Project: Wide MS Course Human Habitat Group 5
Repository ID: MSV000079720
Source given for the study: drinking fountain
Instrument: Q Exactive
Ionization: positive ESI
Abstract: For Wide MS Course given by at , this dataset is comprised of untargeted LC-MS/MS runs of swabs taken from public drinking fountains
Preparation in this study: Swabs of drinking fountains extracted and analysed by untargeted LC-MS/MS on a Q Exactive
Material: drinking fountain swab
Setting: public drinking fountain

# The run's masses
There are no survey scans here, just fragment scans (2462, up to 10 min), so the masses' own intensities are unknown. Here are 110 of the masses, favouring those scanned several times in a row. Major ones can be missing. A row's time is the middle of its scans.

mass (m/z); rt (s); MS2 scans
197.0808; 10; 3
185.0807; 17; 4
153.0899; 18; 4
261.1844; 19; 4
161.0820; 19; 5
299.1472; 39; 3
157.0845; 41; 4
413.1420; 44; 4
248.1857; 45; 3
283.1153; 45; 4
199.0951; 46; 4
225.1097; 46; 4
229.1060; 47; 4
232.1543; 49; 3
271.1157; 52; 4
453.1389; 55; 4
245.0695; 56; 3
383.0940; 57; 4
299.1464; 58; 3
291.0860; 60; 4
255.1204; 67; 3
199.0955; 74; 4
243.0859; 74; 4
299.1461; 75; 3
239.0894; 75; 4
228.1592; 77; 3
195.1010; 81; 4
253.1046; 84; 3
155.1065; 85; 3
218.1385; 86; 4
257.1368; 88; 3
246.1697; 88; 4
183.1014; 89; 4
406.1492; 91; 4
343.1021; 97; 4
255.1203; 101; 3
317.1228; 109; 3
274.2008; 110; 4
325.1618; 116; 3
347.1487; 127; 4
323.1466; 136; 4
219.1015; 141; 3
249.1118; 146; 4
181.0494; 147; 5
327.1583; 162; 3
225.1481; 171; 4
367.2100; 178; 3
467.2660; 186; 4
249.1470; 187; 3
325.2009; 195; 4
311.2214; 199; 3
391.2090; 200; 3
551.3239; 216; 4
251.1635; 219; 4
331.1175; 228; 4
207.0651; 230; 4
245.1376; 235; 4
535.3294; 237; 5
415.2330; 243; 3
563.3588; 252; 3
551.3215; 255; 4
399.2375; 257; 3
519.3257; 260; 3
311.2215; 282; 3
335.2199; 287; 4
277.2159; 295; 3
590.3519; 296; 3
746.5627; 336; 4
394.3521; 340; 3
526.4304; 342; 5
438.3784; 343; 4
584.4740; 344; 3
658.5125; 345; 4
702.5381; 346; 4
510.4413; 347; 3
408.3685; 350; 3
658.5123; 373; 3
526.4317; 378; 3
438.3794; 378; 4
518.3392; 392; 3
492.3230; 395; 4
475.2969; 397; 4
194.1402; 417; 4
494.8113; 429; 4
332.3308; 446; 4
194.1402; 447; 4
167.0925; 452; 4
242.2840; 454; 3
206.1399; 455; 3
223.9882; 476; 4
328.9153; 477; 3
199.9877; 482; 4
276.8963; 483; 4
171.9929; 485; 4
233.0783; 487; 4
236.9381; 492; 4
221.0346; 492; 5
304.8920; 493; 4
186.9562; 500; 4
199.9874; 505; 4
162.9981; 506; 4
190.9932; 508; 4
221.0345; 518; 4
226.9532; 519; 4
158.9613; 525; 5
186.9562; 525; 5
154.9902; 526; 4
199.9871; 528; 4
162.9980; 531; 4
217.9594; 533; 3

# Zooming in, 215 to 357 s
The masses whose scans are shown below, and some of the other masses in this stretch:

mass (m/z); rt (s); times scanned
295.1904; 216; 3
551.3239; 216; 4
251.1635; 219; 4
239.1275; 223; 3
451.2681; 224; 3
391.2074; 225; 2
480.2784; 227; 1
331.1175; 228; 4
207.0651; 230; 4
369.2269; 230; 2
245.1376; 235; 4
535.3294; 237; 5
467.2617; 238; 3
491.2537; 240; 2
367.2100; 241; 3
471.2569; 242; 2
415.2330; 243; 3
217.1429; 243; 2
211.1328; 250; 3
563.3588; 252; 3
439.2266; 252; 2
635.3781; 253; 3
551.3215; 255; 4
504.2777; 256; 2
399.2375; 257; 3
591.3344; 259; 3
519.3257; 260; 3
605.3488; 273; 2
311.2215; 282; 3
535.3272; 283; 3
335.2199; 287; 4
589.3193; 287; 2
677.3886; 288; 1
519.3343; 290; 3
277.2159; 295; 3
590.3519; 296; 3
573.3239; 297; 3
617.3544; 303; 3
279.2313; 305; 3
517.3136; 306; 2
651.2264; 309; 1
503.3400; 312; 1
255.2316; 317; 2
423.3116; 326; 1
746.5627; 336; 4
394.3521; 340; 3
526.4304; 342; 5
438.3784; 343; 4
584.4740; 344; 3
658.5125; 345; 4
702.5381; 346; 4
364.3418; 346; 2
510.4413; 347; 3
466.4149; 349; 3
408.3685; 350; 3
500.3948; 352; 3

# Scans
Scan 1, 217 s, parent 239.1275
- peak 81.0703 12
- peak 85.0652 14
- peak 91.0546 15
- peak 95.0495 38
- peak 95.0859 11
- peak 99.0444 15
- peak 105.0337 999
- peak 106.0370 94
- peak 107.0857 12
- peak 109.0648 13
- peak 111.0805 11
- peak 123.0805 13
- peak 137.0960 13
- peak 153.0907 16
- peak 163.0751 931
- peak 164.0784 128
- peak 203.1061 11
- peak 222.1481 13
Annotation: Likely formula C13H18O4 ([M+H]+, ion C13H19O4+). (p = 0.96). Class: Benzene and substituted derivatives.
Fragment ions: 105.0337 C7H5O+; 163.0751 C10H11O2+

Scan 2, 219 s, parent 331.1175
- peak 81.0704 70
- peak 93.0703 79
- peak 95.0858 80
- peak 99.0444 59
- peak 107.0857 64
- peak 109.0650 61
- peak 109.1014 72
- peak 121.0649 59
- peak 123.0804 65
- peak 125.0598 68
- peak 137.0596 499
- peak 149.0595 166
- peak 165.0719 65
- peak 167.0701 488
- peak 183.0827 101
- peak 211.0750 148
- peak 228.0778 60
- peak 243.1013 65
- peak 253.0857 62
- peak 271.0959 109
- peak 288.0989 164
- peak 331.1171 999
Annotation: Likely formula C18H18O6 ([M+H]+, ion C18H19O6+). (p = 0.81).
Fragment ions: 81.0704 C6H9+; 93.0703 C7H9+; 95.0858 C7H11+; 99.0444 C5H7O2+; 107.0857 C8H11+; 109.0650 C7H9O+; 109.1014 C8H13+; 121.0649 C8H9O+; 125.0598 C7H9O2+; 137.0596 C8H9O2+; 149.0595 C9H9O2+; 167.0701 C9H11O3+; 211.0750 C14H11O2+; 228.0778 C14H12O3+•; 243.1013 C15H15O3+; 253.0857 C16H13O3+; 271.0959 C16H15O4+; 288.0989 C16H16O5+•; 331.1171 precursor

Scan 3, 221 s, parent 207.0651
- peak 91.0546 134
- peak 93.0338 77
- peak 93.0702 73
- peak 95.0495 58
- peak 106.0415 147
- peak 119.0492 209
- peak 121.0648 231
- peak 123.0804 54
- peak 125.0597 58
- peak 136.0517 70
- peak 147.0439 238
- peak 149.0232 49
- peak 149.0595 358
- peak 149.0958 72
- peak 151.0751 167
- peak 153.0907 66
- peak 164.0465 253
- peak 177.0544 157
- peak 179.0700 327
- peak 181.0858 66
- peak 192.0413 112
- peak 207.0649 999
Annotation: The ion is C11H11O4+. (p = 1.00).
Fragment ions: 91.0546 C7H7+; 93.0338 C6H5O+; 93.0702 C7H9+; 95.0495 C6H7O+; 106.0415 C7H6O+•; 119.0492 C8H7O+; 121.0648 C8H9O+; 125.0597 C7H9O2+; 136.0517 C8H8O2+•; 147.0439 C9H7O2+; 149.0232 C8H5O3+; 149.0595 C9H9O2+; 151.0751 C9H11O2+; 164.0465 C9H8O3+•; 177.0544 C10H9O3+; 179.0700 C10H11O3+; 192.0413 C10H8O4+•; 207.0649 precursor

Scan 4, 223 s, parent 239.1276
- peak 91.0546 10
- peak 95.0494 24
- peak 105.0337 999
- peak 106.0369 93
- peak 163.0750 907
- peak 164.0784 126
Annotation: Likely formula C13H18O4 ([M+H]+, ion C13H19O4+). (p = 0.97).
Fragment ions: 105.0337 C7H5O+; 163.0750 C10H11O2+

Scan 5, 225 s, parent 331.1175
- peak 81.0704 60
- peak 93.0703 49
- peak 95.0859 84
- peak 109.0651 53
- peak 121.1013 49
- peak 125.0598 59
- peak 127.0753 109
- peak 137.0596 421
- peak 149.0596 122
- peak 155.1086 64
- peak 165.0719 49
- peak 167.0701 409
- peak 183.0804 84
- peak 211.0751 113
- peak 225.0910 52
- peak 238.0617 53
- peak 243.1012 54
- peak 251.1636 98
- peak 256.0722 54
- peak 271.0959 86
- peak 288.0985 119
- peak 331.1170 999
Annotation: Likely formula C18H18O6 ([M+H]+, ion C18H19O6+). (p = 0.80).
Fragment ions: 81.0704 C6H9+; 93.0703 C7H9+; 95.0859 C7H11+; 109.0651 C7H9O+; 125.0598 C7H9O2+; 127.0753 C7H11O2+; 137.0596 C8H9O2+; 149.0596 C9H9O2+; 167.0701 C9H11O3+; 183.0804 C13H11O+; 211.0751 C14H11O2+; 225.0910 C15H13O2+; 238.0617 C15H10O3+•; 243.1012 C15H15O3+; 256.0722 C15H12O4+•; 271.0959 C16H15O4+; 288.0985 C16H16O5+•; 331.1170 precursor

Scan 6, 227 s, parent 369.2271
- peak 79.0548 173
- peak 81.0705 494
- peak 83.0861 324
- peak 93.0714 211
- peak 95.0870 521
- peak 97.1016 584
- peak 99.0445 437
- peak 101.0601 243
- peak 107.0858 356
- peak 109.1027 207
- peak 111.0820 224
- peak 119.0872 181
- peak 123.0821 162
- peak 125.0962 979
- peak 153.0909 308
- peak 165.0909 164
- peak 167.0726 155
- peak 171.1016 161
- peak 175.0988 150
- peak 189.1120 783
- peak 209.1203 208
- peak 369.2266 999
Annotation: The ion is C20H33O6+. (p = 1.00).
Fragment ions: 79.0548 C6H7+; 81.0705 C6H9+; 83.0861 C6H11+; 97.1016 C7H13+; 99.0445 C5H7O2+; 101.0601 C5H9O2+; 107.0858 C8H11+; 165.0909 C10H13O2+; 171.1016 C9H15O3+; 189.1120 C9H17O4+; 369.2266 precursor

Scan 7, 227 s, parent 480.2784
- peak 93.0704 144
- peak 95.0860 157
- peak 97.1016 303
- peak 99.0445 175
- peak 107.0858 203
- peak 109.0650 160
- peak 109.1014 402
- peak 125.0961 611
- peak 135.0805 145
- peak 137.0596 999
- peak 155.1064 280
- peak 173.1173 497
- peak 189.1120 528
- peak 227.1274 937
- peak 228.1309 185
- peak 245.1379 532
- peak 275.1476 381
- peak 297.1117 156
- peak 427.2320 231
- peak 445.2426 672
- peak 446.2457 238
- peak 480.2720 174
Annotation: Best ion formula, uncertain: C22H42NO10+.
Fragment ions: 93.0704 C7H9+; 95.0860 C7H11+; 97.1016 C7H13+; 99.0445 C5H7O2+; 107.0858 C8H11+; 109.0650 C7H9O+; 109.1014 C8H13+; 137.0596 C8H9O2+; 155.1064 C9H15O2+; 173.1173 C9H17O3+; 189.1120 C9H17O4+; 227.1274 C12H19O4+; 245.1379 C12H21O5+; 427.2320 C22H35O8+; 445.2426 C22H37O9+

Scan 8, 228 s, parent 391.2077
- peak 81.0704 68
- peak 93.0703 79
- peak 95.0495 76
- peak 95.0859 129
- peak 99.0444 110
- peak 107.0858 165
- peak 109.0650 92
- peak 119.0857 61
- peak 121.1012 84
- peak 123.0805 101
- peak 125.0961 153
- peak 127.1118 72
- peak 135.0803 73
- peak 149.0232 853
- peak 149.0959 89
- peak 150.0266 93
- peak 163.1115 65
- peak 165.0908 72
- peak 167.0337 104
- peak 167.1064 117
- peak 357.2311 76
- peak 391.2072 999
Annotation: The ion is C20H32NaO6+. This ion alone may not settle the call. (p = 0.97).
Fragment ions: 81.0704 C6H9+; 93.0703 C7H9+; 95.0495 C6H7O+; 95.0859 C7H11+; 99.0444 C5H7O2+; 107.0858 C8H11+; 109.0650 C7H9O+; 119.0857 C9H11+; 127.1118 C8H15O+; 149.0232 C8H5O3+; 163.1115 C11H15O+; 165.0908 C10H13O2+; 167.0337 C8H7O4+; 167.1064 C10H15O2+; 391.2072 precursor

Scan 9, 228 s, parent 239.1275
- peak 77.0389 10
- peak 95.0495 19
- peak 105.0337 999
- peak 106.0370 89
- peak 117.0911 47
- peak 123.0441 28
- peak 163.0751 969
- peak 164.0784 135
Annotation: Likely formula C13H18O4 ([M+H]+, ion C13H19O4+). (p = 0.97).
Fragment ions: 105.0337 C7H5O+; 117.0911 C6H13O2+; 163.0751 C10H11O2+

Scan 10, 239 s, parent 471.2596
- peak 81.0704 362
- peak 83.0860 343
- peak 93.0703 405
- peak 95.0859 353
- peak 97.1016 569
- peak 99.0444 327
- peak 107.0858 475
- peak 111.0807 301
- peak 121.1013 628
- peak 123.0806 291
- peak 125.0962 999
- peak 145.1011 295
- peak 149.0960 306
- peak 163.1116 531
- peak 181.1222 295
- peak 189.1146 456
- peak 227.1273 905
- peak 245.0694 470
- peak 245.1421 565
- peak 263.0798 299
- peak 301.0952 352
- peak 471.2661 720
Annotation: Candidate ion formulas, none certain: C25H35N4O5+, score 0.15. Fragments with one fitting formula: 145.1011 C11H13+, 111.0807 C7H11O+, 107.0858 C8H11+, 99.0444 C5H7O2+, 97.1016 C7H13+, 95.0859 C7H11+, 93.0703 C7H9+, 83.0860 C6H11+, 81.0704 C6H9+.

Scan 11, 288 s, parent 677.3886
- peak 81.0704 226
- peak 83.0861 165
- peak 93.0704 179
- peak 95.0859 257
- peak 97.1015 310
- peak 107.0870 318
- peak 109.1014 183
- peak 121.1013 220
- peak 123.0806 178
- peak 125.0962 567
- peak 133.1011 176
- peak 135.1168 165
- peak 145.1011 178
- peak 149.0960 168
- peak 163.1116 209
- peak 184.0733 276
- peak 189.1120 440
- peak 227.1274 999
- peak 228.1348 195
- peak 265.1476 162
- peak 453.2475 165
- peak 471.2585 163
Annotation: Candidate ion formulas, none certain: C37H57O11+, score 0.77. If right, neutral C37H56O11, [M+H]+. Under C37H57O11+: assigned ions: 471.2585 C24H39O9+, 453.2475 C24H37O8+, 227.1274 C12H19O4+, 189.1120 C9H17O4+, 163.1116 C11H15O+, 145.1011 C11H13+, 135.1168 C10H15+, 109.1014 C8H13+, 97.1015 C7H13+, 95.0859 C7H11+, 93.0704 C7H9+, 83.0861 C6H11+, 81.0704 C6H9+.

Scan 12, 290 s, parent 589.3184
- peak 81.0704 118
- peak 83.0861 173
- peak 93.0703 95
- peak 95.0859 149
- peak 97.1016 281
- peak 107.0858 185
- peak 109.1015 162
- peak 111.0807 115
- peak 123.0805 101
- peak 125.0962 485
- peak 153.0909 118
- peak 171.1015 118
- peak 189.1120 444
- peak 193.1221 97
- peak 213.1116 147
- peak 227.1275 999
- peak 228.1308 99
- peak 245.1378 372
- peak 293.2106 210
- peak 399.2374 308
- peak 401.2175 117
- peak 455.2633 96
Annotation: Best ion formula, uncertain: C29H49O12+. This ion alone may not settle the call. (p = 0.63).
Fragment ions: 81.0704 C6H9+; 83.0861 C6H11+; 93.0703 C7H9+; 95.0859 C7H11+; 97.1016 C7H13+; 107.0858 C8H11+; 109.1015 C8H13+; 111.0807 C7H11O+; 171.1015 C9H15O3+; 189.1120 C9H17O4+; 193.1221 C12H17O2+; 213.1116 C11H17O4+; 227.1275 C12H19O4+; 245.1378 C12H21O5+; 293.2106 C18H29O3+; 399.2374 C21H35O7+; 401.2175 C20H33O8+; 455.2633 C24H39O8+

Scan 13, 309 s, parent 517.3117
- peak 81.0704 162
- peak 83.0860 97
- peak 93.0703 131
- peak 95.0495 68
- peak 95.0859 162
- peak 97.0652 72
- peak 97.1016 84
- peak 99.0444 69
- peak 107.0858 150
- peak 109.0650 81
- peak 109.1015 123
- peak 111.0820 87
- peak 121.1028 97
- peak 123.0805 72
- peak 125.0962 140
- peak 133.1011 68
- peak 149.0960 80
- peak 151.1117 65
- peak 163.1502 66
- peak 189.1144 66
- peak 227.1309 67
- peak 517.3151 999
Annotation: Candidate ion formulas, none certain: C25H45N2O9+, score 0.28. Fragments with one fitting formula: 109.1015 C8H13+, 109.0650 C7H9O+, 107.0858 C8H11+, 99.0444 C5H7O2+, 97.1016 C7H13+, 97.0652 C6H9O+, 95.0859 C7H11+, 95.0495 C6H7O+, 93.0703 C7H9+, 83.0860 C6H11+, 81.0704 C6H9+.

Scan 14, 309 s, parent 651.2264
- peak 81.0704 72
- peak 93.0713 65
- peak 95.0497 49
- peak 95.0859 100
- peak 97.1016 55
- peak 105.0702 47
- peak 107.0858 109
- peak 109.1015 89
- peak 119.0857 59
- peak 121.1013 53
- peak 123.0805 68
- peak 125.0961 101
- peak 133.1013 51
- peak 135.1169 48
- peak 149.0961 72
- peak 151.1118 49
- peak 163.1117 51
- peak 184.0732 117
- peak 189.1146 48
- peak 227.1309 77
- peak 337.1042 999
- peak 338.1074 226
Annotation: Fragments with one fitting formula: 119.0857 C9H11+, 109.1015 C8H13+, 107.0858 C8H11+, 97.1016 C7H13+, 95.0859 C7H11+, 81.0704 C6H9+.

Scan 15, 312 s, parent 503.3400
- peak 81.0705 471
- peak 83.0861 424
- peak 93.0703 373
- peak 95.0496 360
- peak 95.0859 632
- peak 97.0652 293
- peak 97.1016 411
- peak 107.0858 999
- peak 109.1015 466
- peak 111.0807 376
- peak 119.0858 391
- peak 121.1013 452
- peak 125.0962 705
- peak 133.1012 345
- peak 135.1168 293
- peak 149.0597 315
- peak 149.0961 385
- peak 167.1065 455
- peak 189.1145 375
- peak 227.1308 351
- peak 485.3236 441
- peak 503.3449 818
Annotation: Fragments with one fitting formula: 135.1168 C10H15+, 119.0858 C9H11+, 111.0807 C7H11O+, 109.1015 C8H13+, 107.0858 C8H11+, 97.1016 C7H13+, 97.0652 C6H9O+, 95.0859 C7H11+, 95.0496 C6H7O+, 93.0703 C7H9+, 83.0861 C6H11+, 81.0705 C6H9+.

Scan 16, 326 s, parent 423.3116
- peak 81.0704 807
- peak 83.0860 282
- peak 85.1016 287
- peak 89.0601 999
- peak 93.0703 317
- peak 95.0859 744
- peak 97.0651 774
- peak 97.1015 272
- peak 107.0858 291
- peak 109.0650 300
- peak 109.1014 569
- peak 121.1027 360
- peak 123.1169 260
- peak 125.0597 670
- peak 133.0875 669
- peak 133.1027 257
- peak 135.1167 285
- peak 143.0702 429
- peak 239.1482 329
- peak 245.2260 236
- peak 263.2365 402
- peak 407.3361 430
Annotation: Likely formula C25H42O5 ([M+H]+, ion C25H43O5+). (p = 0.77).
Fragment ions: 81.0704 C6H9+; 83.0860 C6H11+; 85.1016 C6H13+; 93.0703 C7H9+; 95.0859 C7H11+; 97.0651 C6H9O+; 97.1015 C7H13+; 107.0858 C8H11+; 109.0650 C7H9O+; 109.1014 C8H13+; 123.1169 C9H15+; 125.0597 C7H9O2+; 135.1167 C10H15+; 143.0702 C7H11O3+; 245.2260 C18H29+; 263.2365 C18H31O+

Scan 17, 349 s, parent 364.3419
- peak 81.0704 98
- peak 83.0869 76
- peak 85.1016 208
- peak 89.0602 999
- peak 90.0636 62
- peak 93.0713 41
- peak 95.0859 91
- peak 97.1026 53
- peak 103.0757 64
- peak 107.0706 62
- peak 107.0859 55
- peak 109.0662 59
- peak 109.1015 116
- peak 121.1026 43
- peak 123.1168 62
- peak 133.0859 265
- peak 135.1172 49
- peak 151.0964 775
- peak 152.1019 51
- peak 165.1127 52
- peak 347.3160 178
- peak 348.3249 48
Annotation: [M+NH4]+ of C20H42O4; a weak lead is 2-[2-(2-tetradecoxyethoxy)ethoxy]ethanol, CCCCCCCCCCCCCCOCCOCCOCCO or something close to it. (p = 0.58).
Fragment ions: 81.0704 C6H9+; 85.1016 C6H13+; 95.0859 C7H11+; 103.0757 C5H11O2+; 107.0706 C4H11O3+; 107.0859 C8H11+; 109.1015 C8H13+; 123.1168 C9H15+; 135.1172 C10H15+; 151.0964 C6H15O4+; 165.1127 C7H17O4+; 347.3160 C20H43O4+

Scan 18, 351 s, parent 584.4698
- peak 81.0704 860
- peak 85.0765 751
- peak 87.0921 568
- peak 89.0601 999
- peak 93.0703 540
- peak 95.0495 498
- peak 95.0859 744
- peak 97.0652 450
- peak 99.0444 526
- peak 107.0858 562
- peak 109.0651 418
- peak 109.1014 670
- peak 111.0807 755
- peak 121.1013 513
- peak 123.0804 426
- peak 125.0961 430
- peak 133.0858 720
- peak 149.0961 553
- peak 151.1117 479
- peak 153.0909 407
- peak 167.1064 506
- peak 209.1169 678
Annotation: Best ion formula, uncertain: C30H66NO9+. This scan alone may not settle the call. (p = 0.86).
Fragment ions: 81.0704 C6H9+; 89.0601 C4H9O2+; 93.0703 C7H9+; 95.0495 C6H7O+; 95.0859 C7H11+; 97.0652 C6H9O+; 99.0444 C5H7O2+; 107.0858 C8H11+; 109.0651 C7H9O+; 109.1014 C8H13+; 111.0807 C7H11O+; 151.1117 C10H15O+; 167.1064 C10H15O2+; 209.1169 C12H17O3+

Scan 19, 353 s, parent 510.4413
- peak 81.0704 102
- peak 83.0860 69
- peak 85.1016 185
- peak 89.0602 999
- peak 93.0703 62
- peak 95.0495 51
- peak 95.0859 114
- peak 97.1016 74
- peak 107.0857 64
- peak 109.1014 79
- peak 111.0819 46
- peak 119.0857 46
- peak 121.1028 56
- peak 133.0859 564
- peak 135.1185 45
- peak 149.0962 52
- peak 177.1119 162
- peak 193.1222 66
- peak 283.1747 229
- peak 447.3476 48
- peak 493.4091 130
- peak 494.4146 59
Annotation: Fragments with one fitting formula: 109.1014 C8H13+, 107.0857 C8H11+, 97.1016 C7H13+, 95.0859 C7H11+, 95.0495 C6H7O+, 93.0703 C7H9+, 89.0602 C4H9O2+, 85.1016 C6H13+, 83.0860 C6H11+, 81.0704 C6H9+. Often a marker: 89.0602 (polyethylene glycol unit); isomers are possible.

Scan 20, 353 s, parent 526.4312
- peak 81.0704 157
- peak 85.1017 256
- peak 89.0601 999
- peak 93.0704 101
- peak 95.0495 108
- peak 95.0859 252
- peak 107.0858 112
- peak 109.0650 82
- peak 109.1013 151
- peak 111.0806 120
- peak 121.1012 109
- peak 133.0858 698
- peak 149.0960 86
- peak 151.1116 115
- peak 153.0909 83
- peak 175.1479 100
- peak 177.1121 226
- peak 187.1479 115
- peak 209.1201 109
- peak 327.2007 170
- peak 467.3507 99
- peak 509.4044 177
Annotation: Likely formula C27H56O8 ([M+NH4]+, ion C27H60NO8+). (p = 0.89).
Fragment ions: 81.0704 C6H9+; 85.1017 C6H13+; 93.0704 C7H9+; 95.0495 C6H7O+; 95.0859 C7H11+; 107.0858 C8H11+; 109.0650 C7H9O+; 109.1013 C8H13+; 111.0806 C7H11O+; 151.1116 C10H15O+; 175.1479 C13H19+; 187.1479 C14H19+; 327.2007 C14H31O8+; 509.4044 C27H57O8+
Candidates for C27H56O8 [M+NH4]+, with the chance of each: CCCCCCCCCCCCCOCCOCCOCCOCCOCCOCCOCCO (0.23); CC(C)CCCCCCCCCCOCCOCCOCCOCCOCCOCCOCCO (0.08); other (0.69)

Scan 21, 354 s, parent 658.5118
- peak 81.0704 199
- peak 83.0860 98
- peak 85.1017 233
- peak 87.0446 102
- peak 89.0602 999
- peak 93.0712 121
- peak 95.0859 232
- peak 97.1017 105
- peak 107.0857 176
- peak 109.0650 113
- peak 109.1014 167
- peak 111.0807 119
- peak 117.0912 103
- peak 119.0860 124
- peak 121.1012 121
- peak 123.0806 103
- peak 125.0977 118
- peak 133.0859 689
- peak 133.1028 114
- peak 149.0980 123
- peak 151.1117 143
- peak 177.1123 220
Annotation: Best ion formula, uncertain: C33H72NO11+. This scan alone may not settle the call. (p = 0.63).
Fragment ions: 81.0704 C6H9+; 83.0860 C6H11+; 85.1017 C6H13+; 87.0446 C4H7O2+; 89.0602 C4H9O2+; 95.0859 C7H11+; 97.1017 C7H13+; 107.0857 C8H11+; 109.0650 C7H9O+; 109.1014 C8H13+; 111.0807 C7H11O+; 117.0912 C6H13O2+; 119.0860 C9H11+; 151.1117 C10H15O+; 177.1123 C8H17O4+

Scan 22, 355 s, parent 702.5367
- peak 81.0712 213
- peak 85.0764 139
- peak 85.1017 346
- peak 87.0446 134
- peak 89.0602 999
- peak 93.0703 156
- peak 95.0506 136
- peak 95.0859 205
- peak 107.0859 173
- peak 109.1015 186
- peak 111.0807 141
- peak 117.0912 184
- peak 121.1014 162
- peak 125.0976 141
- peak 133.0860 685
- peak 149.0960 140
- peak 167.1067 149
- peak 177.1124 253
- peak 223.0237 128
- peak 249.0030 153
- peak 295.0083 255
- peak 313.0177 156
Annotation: Best ion formula, uncertain: C35H76NO12+. (p = 0.58).
Fragment ions: 85.1017 C6H13+; 87.0446 C4H7O2+; 89.0602 C4H9O2+; 93.0703 C7H9+; 95.0859 C7H11+; 107.0859 C8H11+; 109.1015 C8H13+; 111.0807 C7H11O+; 117.0912 C6H13O2+; 167.1067 C10H15O2+; 177.1124 C8H17O4+

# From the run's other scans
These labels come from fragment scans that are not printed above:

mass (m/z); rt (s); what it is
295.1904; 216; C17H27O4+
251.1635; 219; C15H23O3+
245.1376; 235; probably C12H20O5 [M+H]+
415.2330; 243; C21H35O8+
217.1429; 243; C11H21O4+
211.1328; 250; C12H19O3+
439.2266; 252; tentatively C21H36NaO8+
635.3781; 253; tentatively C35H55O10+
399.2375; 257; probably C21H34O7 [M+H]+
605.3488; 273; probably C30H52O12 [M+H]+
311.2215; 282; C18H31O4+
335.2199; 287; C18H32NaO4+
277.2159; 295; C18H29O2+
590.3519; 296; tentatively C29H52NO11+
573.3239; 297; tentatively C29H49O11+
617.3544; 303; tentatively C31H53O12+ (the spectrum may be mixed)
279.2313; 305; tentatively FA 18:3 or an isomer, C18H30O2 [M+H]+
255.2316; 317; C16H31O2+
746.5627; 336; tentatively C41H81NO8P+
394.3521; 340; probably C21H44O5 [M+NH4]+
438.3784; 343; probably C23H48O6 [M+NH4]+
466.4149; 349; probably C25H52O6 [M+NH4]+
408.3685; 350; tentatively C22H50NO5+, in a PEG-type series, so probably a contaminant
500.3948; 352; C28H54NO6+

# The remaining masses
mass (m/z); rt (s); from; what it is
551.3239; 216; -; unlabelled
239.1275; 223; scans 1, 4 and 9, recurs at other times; probably C13H18O4 [M+H]+ (perhaps background, or a peak's tail)
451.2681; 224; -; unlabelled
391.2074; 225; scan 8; probably C20H32NaO6+
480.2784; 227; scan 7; tentatively C22H42NO10+
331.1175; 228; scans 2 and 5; probably C18H18O6 [M+H]+
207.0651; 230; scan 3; C11H11O4+
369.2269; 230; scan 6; C20H33O6+
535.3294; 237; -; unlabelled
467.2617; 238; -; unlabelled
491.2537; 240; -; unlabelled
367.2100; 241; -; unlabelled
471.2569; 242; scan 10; unlabelled
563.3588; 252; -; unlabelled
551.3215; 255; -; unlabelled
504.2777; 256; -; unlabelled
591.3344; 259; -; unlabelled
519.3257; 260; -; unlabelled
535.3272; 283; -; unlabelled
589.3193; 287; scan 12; tentatively C29H49O12+
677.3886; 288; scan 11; unlabelled
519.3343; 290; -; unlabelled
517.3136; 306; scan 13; unlabelled
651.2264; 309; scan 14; unlabelled
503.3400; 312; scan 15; unlabelled
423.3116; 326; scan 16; probably C25H42O5 [M+H]+
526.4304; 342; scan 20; probably C27H56O8 [M+NH4]+
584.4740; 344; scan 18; tentatively C30H66NO9+, in a PEG-type series, so probably a contaminant
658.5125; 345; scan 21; tentatively C33H72NO11+
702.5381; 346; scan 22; tentatively C35H76NO12+
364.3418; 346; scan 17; tentatively 2-[2-(2-tetradecoxyethoxy)ethoxy]ethanol or an isomer, C20H42O4 [M+NH4]+, usually a lab contaminant
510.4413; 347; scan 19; unlabelled